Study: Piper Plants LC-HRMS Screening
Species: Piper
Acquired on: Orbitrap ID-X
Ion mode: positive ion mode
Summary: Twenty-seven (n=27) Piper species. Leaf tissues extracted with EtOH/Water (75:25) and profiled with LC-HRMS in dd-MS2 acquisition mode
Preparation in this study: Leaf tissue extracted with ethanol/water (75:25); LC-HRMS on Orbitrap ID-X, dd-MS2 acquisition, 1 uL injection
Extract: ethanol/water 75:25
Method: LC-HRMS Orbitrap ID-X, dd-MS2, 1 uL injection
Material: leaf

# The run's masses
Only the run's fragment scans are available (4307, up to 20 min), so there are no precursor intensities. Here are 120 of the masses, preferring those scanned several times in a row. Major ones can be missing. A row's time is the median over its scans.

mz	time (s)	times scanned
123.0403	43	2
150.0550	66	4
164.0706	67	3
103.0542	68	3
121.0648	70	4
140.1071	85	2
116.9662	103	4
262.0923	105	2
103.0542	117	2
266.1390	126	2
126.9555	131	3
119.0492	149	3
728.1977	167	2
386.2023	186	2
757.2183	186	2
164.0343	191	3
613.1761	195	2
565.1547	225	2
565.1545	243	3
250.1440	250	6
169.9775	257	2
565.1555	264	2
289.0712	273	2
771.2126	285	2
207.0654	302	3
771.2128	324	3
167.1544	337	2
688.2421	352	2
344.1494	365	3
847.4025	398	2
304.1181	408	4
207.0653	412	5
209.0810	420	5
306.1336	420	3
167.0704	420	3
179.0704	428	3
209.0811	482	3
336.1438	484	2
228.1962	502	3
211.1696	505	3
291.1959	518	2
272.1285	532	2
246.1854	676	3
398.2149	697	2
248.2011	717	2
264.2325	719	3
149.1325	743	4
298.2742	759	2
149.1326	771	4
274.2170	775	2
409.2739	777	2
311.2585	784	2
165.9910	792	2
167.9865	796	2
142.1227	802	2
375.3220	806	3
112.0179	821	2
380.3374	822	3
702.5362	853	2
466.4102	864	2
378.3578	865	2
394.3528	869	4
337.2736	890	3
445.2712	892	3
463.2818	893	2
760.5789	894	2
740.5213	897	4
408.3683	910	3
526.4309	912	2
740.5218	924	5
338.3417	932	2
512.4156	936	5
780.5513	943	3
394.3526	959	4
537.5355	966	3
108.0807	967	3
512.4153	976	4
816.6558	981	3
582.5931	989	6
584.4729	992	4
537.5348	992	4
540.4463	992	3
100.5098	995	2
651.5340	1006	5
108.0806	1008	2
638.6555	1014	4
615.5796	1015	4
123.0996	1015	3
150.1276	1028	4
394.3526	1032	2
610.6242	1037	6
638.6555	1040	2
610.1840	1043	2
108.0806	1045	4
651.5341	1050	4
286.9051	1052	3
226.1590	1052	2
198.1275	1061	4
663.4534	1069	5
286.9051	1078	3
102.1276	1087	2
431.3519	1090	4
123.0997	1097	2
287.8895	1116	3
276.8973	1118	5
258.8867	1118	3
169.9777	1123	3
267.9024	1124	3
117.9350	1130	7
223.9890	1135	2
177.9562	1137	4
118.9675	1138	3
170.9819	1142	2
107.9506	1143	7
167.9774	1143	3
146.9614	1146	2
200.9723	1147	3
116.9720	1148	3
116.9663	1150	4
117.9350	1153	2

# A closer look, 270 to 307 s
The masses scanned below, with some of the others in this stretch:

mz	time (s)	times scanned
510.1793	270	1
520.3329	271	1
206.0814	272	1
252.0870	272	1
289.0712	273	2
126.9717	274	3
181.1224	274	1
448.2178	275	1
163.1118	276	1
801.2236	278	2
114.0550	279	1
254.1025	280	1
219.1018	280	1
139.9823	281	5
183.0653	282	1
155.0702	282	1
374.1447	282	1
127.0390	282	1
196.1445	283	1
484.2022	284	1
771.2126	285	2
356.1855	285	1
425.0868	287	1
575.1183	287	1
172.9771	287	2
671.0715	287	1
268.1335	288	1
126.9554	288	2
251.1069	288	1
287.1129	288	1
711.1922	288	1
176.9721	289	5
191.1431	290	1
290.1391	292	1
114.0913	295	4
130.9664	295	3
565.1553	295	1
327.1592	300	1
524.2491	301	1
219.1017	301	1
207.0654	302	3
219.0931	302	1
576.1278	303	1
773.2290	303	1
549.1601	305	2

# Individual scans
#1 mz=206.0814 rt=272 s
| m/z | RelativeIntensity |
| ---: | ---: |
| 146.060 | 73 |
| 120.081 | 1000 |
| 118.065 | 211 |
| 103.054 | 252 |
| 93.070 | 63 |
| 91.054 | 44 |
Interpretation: Ion formula C11H12NO3+; adduct and structure open.
Ranked candidates for C11H11NO3 [M+H]+: 3-(2,3-dihydroindol-1-yl)-3-oxopropanoic acid, O=C(O)CC(=O)N1CCc2ccccc21 (12%); O=C(O)CC(=O)NC=Cc1ccccc1 (in silico) (3%); not listed (85%)
Annotated peaks: m/z 91.054 C7H7+; m/z 93.070 C7H9+; m/z 103.054 C8H7+; m/z 118.065 C8H8N+ loss of C3H4O3; m/z 120.081 C8H10N+ loss of C3H2O3; m/z 146.060 C9H8NO+ loss of C2H4O2

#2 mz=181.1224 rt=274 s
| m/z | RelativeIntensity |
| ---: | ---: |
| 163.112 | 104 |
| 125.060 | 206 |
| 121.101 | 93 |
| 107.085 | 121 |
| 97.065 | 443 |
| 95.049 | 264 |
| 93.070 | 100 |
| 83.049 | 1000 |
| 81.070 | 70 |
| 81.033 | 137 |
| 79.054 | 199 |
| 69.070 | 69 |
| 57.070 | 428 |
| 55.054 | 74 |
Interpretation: Ion C11H17O2+, likely [M+H]+ of C11H16O2; structure open.
Annotated peaks: m/z 55.054 C4H7+; m/z 57.070 C4H9+; m/z 69.070 C5H9+; m/z 79.054 C6H7+; m/z 81.033 C5H5O+; m/z 81.070 C6H9+; m/z 83.049 C5H7O+ loss of C6H10O; m/z 93.070 C7H9+ loss of C4H8O2; m/z 95.049 C6H7O+ loss of C5H10O; m/z 97.065 C6H9O+ loss of C5H8O; m/z 107.085 C8H11+ loss of C3H6O2; m/z 121.101 C9H13+ loss of C2H4O2; m/z 125.060 C7H9O2+ loss of C4H8; m/z 163.112 C11H15O+ loss of H2O

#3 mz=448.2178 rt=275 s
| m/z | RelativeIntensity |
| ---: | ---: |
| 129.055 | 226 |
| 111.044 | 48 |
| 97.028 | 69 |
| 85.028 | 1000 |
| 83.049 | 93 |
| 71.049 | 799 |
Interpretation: Tentatively CC1OC(OC2C(O)C(CO)OC(OCCc3ccccc3)C2O)C(O)C(O)C1O or a related isomer (C20H30O10, [M+NH4]+). Likely class: Organooxygen compounds.
Annotated peaks: m/z 71.049 C4H7O+; m/z 83.049 C5H7O+; m/z 85.028 C4H5O2+; m/z 97.028 C5H5O2+; m/z 111.044 C6H7O2+; m/z 129.055 C6H9O3+

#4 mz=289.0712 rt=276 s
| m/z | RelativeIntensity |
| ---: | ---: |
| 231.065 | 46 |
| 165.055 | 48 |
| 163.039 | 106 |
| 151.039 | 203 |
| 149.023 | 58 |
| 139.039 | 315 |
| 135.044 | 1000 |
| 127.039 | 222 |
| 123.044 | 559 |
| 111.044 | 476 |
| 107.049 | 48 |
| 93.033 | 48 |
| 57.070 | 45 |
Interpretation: Ion C15H13O6+, likely [M+H]+ of C15H12O6; structure open.
Ranked candidates for C15H12O6 [M+H]+: 2-(3,4-dihydroxyphenyl)-2H-chromene-3,5,7-triol, OC1=Cc2c(O)cc(O)cc2OC1c1ccc(O)c(O)c1 (12%); Oc1ccc2c(c1)OC1c3c(O)cc(O)cc3OC2C1O (6%); 2-(2,6-dihydroxyphenyl)-5,7-dihydroxy-4H-chromen-3-one, O=C1Cc2c(O)cc(O)cc2OC1c1c(O)cccc1O (5%); not listed (77%)
Annotated peaks: m/z 93.033 C6H5O+; m/z 107.049 C7H7O+; m/z 111.044 C6H7O2+; m/z 123.044 C7H7O2+; m/z 127.039 C6H7O3+; m/z 135.044 C8H7O2+; m/z 139.039 C7H7O3+; m/z 149.023 C8H5O3+; m/z 151.039 C8H7O3+; m/z 163.039 C9H7O3+; m/z 165.055 C9H9O3+; m/z 231.065 C13H11O4+ loss of C2H2O2

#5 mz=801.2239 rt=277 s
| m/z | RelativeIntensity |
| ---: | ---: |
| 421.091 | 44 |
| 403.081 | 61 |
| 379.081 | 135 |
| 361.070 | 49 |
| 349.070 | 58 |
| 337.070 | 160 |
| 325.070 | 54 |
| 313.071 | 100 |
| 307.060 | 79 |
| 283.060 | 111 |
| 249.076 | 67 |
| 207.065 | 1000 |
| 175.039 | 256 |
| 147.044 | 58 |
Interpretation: Tentatively COc1cc(C=CC(=O)OC2C(c3c(O)c(C4OC(CO)C(O)C(O)C4O)c4oc(-c5ccc(O)cc5)cc(=O)c4c3O)OC(CO)C(O)C2O)cc(OC)c1O or a related isomer (C38H40O19, [M+H]+). Likely class: Flavonoids.
Annotated peaks: m/z 147.044 C9H7O2+; m/z 175.039 C10H7O3+; m/z 207.065 C11H11O4+; m/z 249.076 C13H13O5+; m/z 283.060 C16H11O5+; m/z 307.060 C18H11O5+; m/z 313.071 C17H13O6+; m/z 325.070 C18H13O6+; m/z 337.070 C19H13O6+; m/z 349.070 C20H13O6+; m/z 361.070 C21H13O6+; m/z 379.081 C21H15O7+; m/z 403.081 C23H15O7+; m/z 421.091 C23H17O8+

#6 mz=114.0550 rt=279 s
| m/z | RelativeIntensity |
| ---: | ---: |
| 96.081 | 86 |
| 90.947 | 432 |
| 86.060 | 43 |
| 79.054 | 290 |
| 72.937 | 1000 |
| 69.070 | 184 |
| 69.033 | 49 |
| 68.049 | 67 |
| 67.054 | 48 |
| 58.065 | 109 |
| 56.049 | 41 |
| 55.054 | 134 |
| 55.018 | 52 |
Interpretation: Best ion formula, uncertain: C5H8NO2+. Much of the strong signal is not assigned to this ion.

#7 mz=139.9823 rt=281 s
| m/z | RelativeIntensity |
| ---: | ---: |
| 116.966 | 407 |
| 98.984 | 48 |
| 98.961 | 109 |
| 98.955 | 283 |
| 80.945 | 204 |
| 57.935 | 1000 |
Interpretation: Likely inorganic or metal-containing ion.

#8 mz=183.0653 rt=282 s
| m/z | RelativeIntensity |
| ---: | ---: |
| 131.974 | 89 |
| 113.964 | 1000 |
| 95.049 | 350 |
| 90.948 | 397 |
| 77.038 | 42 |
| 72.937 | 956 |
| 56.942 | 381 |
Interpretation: Ion formula C9H11O4+; adduct and structure open. Much of the strong signal is not assigned to this ion.

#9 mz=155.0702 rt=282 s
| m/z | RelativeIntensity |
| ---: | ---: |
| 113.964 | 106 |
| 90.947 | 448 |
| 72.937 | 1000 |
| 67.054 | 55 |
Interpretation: Ion formula C8H11O3+; adduct and structure open. Much of the strong signal is not assigned to this ion.

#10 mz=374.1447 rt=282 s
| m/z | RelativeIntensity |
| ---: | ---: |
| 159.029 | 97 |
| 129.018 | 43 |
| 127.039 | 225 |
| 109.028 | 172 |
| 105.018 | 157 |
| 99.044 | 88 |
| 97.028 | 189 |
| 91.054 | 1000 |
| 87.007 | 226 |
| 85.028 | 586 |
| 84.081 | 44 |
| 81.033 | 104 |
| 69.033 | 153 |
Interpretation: Tentatively O=C(O)CC(=O)OCC1OC(OCc2ccccc2)C(O)C(O)C1O or a related isomer (C16H20O9, [M+NH4]+). Likely class: Organooxygen compounds.
Annotated peaks: m/z 69.033 C4H5O+; m/z 81.033 C5H5O+; m/z 85.028 C4H5O2+; m/z 87.007 C3H3O3+; m/z 91.054 C7H7+; m/z 97.028 C5H5O2+; m/z 99.044 C5H7O2+; m/z 105.018 C3H5O4+; m/z 109.028 C6H5O2+; m/z 127.039 C6H7O3+; m/z 129.018 C5H5O4+; m/z 159.029 C6H7O5+

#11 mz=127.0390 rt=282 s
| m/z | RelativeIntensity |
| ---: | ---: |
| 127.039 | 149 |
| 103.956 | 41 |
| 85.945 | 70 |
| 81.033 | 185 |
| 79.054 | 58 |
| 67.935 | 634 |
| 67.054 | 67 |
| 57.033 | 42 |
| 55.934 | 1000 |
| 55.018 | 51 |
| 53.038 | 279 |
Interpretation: Ion formula C6H7O3+; adduct and structure open. Much of the strong signal is not assigned to this ion.

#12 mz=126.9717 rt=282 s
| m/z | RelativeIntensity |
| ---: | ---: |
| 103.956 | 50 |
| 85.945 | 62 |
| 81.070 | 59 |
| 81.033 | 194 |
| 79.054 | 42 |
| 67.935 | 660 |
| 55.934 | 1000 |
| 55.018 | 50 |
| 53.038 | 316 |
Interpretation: Probably not a sample metabolite as such: iron adduct ion, FeC3H5NO+.

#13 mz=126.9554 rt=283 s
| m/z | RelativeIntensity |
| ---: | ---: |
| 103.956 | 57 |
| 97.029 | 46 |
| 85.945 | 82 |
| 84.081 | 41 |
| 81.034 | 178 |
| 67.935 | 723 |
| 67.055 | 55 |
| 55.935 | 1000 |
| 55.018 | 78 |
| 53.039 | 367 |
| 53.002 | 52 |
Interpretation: No confident formula. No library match.

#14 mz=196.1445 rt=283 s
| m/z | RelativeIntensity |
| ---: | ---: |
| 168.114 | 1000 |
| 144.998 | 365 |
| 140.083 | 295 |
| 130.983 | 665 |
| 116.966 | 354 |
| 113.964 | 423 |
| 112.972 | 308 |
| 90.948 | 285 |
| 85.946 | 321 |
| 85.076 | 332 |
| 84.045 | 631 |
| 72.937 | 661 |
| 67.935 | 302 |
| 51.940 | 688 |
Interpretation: Ion C10H18N3O+, likely [M+H]+ of C10H17N3O; structure open. Much of the strong signal is not assigned to this ion.

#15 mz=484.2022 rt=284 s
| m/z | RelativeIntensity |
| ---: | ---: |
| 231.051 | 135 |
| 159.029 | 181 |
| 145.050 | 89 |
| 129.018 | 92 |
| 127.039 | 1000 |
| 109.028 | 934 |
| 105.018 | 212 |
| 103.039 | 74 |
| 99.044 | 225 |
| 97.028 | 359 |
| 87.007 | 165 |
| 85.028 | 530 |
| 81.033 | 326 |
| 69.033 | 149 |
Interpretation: Ion C19H34NO13+, likely [M+NH4]+ of C19H30O13; structure open.
Annotated peaks: m/z 69.033 C4H5O+; m/z 81.033 C5H5O+; m/z 85.028 C4H5O2+; m/z 87.007 C3H3O3+; m/z 97.028 C5H5O2+; m/z 99.044 C5H7O2+; m/z 103.039 C4H7O3+; m/z 105.018 C3H5O4+; m/z 109.028 C6H5O2+; m/z 127.039 C6H7O3+; m/z 129.018 C5H5O4+; m/z 145.050 C6H9O4+; m/z 159.029 C6H7O5+

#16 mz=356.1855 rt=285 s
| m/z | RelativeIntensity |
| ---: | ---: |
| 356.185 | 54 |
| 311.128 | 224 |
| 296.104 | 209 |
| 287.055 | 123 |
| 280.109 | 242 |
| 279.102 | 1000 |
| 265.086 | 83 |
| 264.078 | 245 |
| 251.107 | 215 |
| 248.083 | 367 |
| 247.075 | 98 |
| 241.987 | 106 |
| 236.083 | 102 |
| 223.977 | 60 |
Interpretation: Ion C21H26NO4+, likely [M]+ of C21H26NO4; structure open. Likely class: Aporphines.
Ranked candidates for C21H26NO4 [M]+: Xanthoplanine, COc1cc2c(cc1O)CC1c3c(cc(OC)c(OC)c3-2)CC[N+]1(C)C (21%); Menisperine, COc1ccc2c(c1O)-c1c(OC)c(OC)cc3c1C(C2)[N+](C)(C)CC3 (9%); N-Methylcorydine, COc1cc2c3c(c1O)-c1c(ccc(OC)c1OC)CC3[N+](C)(C)CC2 (9%); COc1cc2c(cc1OC)-c1c(O)c(OC)cc3c1C(C2)[N+](C)(C)CC3 (5%); COc1cc2c(cc1O)-c1c(OC)c(OC)cc3c1C(C2)[N+](C)(C)CC3 (3%); not listed (53%)
Annotated peaks: m/z 236.083 C16H12O2+•; m/z 251.107 C17H15O2+; m/z 279.102 C18H15O3+; m/z 280.109 C18H16O3+•; m/z 296.104 C18H16O4+•; m/z 311.128 C19H19O4+ loss of C2H7N; m/z 356.185 C21H26NO4+ (precursor)

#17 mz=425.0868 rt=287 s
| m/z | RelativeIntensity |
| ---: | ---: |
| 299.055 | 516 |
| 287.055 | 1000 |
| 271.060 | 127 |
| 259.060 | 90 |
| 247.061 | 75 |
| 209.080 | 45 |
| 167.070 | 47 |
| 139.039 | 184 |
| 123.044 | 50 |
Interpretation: Ion formula C22H17O9+; adduct and structure open.
Annotated peaks: m/z 123.044 C7H7O2+; m/z 139.039 C7H7O3+; m/z 247.061 C13H11O5+; m/z 259.060 C14H11O5+; m/z 271.060 C15H11O5+; m/z 287.055 C15H11O6+; m/z 299.055 C16H11O6+

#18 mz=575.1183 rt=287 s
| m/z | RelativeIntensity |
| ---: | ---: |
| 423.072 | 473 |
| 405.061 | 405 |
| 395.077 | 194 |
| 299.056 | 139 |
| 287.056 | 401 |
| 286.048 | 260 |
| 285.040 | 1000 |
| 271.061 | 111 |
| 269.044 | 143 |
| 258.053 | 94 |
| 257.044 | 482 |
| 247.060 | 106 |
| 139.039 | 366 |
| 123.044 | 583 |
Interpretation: Ion C30H23O12+, likely [M+H]+ of C30H22O12; structure open.
Annotated peaks: m/z 123.044 C7H7O2+; m/z 139.039 C7H7O3+; m/z 247.060 C13H11O5+; m/z 257.044 C14H9O5+; m/z 269.044 C15H9O5+; m/z 285.040 C15H9O6+; m/z 286.048 C15H10O6+•; m/z 395.077 C21H15O8+; m/z 405.061 C22H13O8+

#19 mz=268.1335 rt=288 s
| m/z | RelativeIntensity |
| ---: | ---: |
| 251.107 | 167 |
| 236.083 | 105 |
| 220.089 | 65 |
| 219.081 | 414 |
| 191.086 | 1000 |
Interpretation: Ion formula C17H18NO2+; adduct and structure open. Likely class: Aporphines.
Annotated peaks: m/z 191.086 C15H11+ loss of C2H7NO2; m/z 219.081 C16H11O+; m/z 236.083 C16H12O2+•; m/z 251.107 C17H15O2+ loss of NH3

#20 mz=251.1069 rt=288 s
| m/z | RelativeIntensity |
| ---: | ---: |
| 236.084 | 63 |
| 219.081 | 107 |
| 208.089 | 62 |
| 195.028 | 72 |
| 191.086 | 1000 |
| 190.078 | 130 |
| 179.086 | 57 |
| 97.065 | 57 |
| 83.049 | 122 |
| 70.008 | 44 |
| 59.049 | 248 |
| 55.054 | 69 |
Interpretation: Ion formula C17H15O2+; adduct and structure open.
Annotated peaks: m/z 55.054 C4H7+; m/z 59.049 C3H7O+; m/z 83.049 C5H7O+; m/z 97.065 C6H9O+; m/z 190.078 C15H10+•; m/z 191.086 C15H11+ loss of C2H4O2; m/z 219.081 C16H11O+ loss of CH4O

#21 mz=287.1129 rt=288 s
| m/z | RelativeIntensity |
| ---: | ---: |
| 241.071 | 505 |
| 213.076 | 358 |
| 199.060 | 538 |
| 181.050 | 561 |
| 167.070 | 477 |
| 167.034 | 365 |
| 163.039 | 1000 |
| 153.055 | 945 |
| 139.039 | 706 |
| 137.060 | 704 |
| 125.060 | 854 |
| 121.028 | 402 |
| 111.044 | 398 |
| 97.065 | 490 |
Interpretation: Ion C13H19O7+, likely [M+H]+ of C13H18O7; structure open.
Annotated peaks: m/z 97.065 C6H9O+; m/z 111.044 C6H7O2+; m/z 121.028 C7H5O2+; m/z 125.060 C7H9O2+; m/z 137.060 C8H9O2+; m/z 139.039 C7H7O3+; m/z 153.055 C8H9O3+; m/z 167.034 C8H7O4+; m/z 167.070 C9H11O3+; m/z 181.050 C9H9O4+; m/z 199.060 C9H11O5+ loss of C4H8O2; m/z 213.076 C10H13O5+ loss of C3H6O2; m/z 241.071 C11H13O6+ loss of C2H6O

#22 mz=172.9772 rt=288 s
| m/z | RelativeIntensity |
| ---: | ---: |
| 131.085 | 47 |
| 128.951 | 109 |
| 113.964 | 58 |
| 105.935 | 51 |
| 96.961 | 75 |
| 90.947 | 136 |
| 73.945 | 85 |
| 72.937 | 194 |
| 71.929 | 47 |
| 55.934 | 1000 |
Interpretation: Likely inorganic or metal-containing ion.

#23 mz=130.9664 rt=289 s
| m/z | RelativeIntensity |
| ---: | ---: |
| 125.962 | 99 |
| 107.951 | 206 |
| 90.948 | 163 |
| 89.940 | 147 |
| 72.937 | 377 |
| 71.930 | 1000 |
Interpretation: Likely inorganic or metal-containing ion.

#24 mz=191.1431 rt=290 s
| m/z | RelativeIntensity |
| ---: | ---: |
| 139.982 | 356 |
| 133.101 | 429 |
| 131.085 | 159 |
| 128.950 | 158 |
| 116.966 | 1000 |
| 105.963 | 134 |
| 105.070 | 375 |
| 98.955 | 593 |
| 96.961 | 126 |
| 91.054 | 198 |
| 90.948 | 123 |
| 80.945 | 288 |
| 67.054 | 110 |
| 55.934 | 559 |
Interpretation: Ion formula C13H19O+; adduct and structure open. This scan alone may not settle the call. Much of the strong signal is not assigned to this ion.

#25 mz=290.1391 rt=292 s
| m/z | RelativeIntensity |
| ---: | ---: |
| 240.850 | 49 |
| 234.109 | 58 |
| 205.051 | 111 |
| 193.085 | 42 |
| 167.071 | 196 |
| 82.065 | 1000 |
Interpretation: [M+H]+ of C16H19NO4; best candidate, uncertain: COc1cc2c(cc1C=CC(=O)N1CCCCC1)OCO2. This scan alone may not settle the call.
Ranked candidates for C16H19NO4 [M+H]+: COc1cc2c(cc1C=CC(=O)N1CCCCC1)OCO2 (60%); COc1cc(C=CC(=O)N2CCCCC2)cc2c1OCO2 (3%); not listed (37%)
Annotated peaks: m/z 82.065 C5H8N+; m/z 193.085 C11H13O3+ loss of C5H7NO

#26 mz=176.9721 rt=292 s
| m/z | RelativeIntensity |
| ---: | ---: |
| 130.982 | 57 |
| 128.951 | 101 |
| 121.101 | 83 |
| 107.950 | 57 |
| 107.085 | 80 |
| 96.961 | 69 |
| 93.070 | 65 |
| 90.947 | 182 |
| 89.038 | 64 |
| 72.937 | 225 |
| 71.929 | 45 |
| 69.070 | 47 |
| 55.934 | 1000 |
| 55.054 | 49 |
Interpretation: Likely inorganic or metal-containing ion.

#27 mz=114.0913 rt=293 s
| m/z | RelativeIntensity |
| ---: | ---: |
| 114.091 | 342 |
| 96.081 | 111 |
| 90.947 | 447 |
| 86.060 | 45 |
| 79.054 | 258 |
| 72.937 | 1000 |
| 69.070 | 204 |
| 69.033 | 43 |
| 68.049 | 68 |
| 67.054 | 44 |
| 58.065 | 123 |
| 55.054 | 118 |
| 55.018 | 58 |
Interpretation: Ion C6H12NO+, likely [M+H]+ of C6H11NO; structure open. Much of the strong signal is not assigned to this ion.

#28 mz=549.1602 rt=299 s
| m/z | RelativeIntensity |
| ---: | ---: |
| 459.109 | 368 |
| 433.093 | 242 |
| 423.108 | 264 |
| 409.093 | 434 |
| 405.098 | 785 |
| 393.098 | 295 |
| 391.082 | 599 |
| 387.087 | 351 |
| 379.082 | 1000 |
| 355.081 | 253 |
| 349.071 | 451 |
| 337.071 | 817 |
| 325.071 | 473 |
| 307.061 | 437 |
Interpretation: Ion C26H29O13+, likely [M+H]+ of C26H28O13; structure open.

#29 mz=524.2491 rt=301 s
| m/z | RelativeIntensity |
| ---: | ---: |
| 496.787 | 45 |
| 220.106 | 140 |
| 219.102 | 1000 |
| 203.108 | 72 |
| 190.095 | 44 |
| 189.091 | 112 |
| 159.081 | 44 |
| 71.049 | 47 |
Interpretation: Ion C26H38NO10+, likely [M+NH4]+ of C26H34O10; structure open. Likely class: Lignan glycosides.
Annotated peaks: m/z 71.049 C4H7O+; m/z 159.081 C11H11O+; m/z 189.091 C12H13O2+; m/z 219.102 C13H15O3+

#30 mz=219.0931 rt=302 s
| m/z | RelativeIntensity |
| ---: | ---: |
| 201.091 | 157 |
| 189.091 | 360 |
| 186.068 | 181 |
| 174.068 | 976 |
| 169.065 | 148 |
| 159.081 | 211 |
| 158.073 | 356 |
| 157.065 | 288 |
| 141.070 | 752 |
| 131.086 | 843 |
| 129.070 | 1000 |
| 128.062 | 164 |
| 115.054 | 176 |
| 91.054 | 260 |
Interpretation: Low-mass fragments fit 141.070 C11H9+, 131.086 C10H11+, 129.070 C10H9+, 115.054 C9H7+, 91.054 C7H7+. No confident formula. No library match.

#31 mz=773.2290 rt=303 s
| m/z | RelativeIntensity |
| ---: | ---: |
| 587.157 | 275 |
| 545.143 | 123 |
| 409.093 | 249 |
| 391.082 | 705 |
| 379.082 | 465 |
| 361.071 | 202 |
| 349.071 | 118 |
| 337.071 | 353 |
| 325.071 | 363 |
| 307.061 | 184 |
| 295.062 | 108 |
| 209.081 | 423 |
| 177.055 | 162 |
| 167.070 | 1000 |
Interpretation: Ion C37H41O18+, likely [M+H]+ of C37H40O18; structure open. Likely class: Flavonoids.
Ranked candidates for C37H40O18 [M+H]+: COc1cc(CCC(=O)OC2C(c3c(O)c(C4OC(CO)C(O)C(O)C4O)c(O)c4c(=O)cc(-c5ccc(O)cc5)oc34)OCC(O)C2O)cc(OC)c1O (in silico) (10%); COc1cc(CCC(=O)OC2C(c3c(O)c(C4OC(CO)C(O)C(O)C4O)c4oc(-c5ccc(O)cc5)cc(=O)c4c3O)OCC(O)C2O)cc(OC)c1O (in silico) (3%); not listed (87%)
Annotated peaks: m/z 167.070 C9H11O3+; m/z 177.055 C10H9O3+; m/z 209.081 C11H13O4+; m/z 307.061 C18H11O5+; m/z 325.071 C18H13O6+; m/z 337.071 C19H13O6+; m/z 349.071 C20H13O6+; m/z 361.071 C21H13O6+; m/z 391.082 C22H15O7+; m/z 545.143 C30H25O10+

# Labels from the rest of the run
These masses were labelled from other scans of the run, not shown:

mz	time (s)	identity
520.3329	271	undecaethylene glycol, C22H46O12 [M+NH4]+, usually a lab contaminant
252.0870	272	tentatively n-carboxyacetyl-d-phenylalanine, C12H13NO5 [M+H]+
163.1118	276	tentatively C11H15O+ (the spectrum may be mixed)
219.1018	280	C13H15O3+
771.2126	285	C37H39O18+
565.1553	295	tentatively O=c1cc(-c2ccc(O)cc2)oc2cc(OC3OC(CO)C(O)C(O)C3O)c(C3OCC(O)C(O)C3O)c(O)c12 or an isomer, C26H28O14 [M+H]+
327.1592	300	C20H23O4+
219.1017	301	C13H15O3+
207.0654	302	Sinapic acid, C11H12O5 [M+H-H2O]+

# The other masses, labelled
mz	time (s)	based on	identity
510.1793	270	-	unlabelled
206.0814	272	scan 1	C11H12NO3+
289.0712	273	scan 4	probably C15H12O6 [M+H]+
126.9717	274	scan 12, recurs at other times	probably an iron adduct ion (perhaps background, or a peak's tail)
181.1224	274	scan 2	probably C11H16O2 [M+H]+
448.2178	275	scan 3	tentatively CC1OC(OC2C(O)C(CO)OC(OCCc3ccccc3)C2O)C(O)C(O)C1O or an isomer, C20H30O10 [M+NH4]+
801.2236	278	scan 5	tentatively COc1cc(C=CC(=O)OC2C(c3c(O)c(C4OC(CO)C(O)C(O)C4O)c4oc(-c5ccc(O)cc5)cc(=O)c4c3O)OC(CO)C(O)C2O)cc(OC)c1O or an isomer, C38H40O19 [M+H]+
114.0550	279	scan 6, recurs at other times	tentatively C5H8NO2+ (the spectrum may be mixed) (perhaps background, or a peak's tail)
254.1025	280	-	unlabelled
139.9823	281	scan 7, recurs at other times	probably an inorganic or metal-containing ion (perhaps background, or a peak's tail)
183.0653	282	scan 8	probably C9H11O4+ (the spectrum may be mixed)
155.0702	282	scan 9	probably C8H11O3+ (the spectrum may be mixed)
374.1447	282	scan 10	tentatively O=C(O)CC(=O)OCC1OC(OCc2ccccc2)C(O)C(O)C1O or an isomer, C16H20O9 [M+NH4]+
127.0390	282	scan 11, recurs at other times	probably C6H7O3+ (the spectrum may be mixed) (perhaps background, or a peak's tail)
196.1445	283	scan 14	probably C10H17N3O [M+H]+ (the spectrum may be mixed)
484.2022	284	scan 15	probably C19H30O13 [M+NH4]+
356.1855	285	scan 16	probably C21H26NO4 [M]+
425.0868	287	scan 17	C22H17O9+
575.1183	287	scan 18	probably C30H22O12 [M+H]+
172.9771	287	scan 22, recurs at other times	probably an inorganic or metal-containing ion (perhaps background, or a peak's tail)
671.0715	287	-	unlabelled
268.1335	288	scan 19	C17H18NO2+
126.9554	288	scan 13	unlabelled
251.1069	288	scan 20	C17H15O2+
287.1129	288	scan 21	probably C13H18O7 [M+H]+
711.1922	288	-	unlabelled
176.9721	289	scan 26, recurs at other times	probably an inorganic or metal-containing ion (perhaps background, or a peak's tail)
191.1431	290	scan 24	probably C13H19O+ (the spectrum may be mixed)
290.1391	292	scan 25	tentatively COc1cc2c(cc1C=CC(=O)N1CCCCC1)OCO2, C16H19NO4 [M+H]+
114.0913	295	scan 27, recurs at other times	probably C6H11NO [M+H]+ (the spectrum may be mixed) (perhaps background, or a peak's tail)
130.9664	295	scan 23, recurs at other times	probably an inorganic or metal-containing ion (perhaps background, or a peak's tail)
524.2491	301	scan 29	probably C26H34O10 [M+NH4]+
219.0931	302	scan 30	unlabelled
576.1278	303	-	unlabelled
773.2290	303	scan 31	probably C37H40O18 [M+H]+
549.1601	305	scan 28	probably C26H28O13 [M+H]+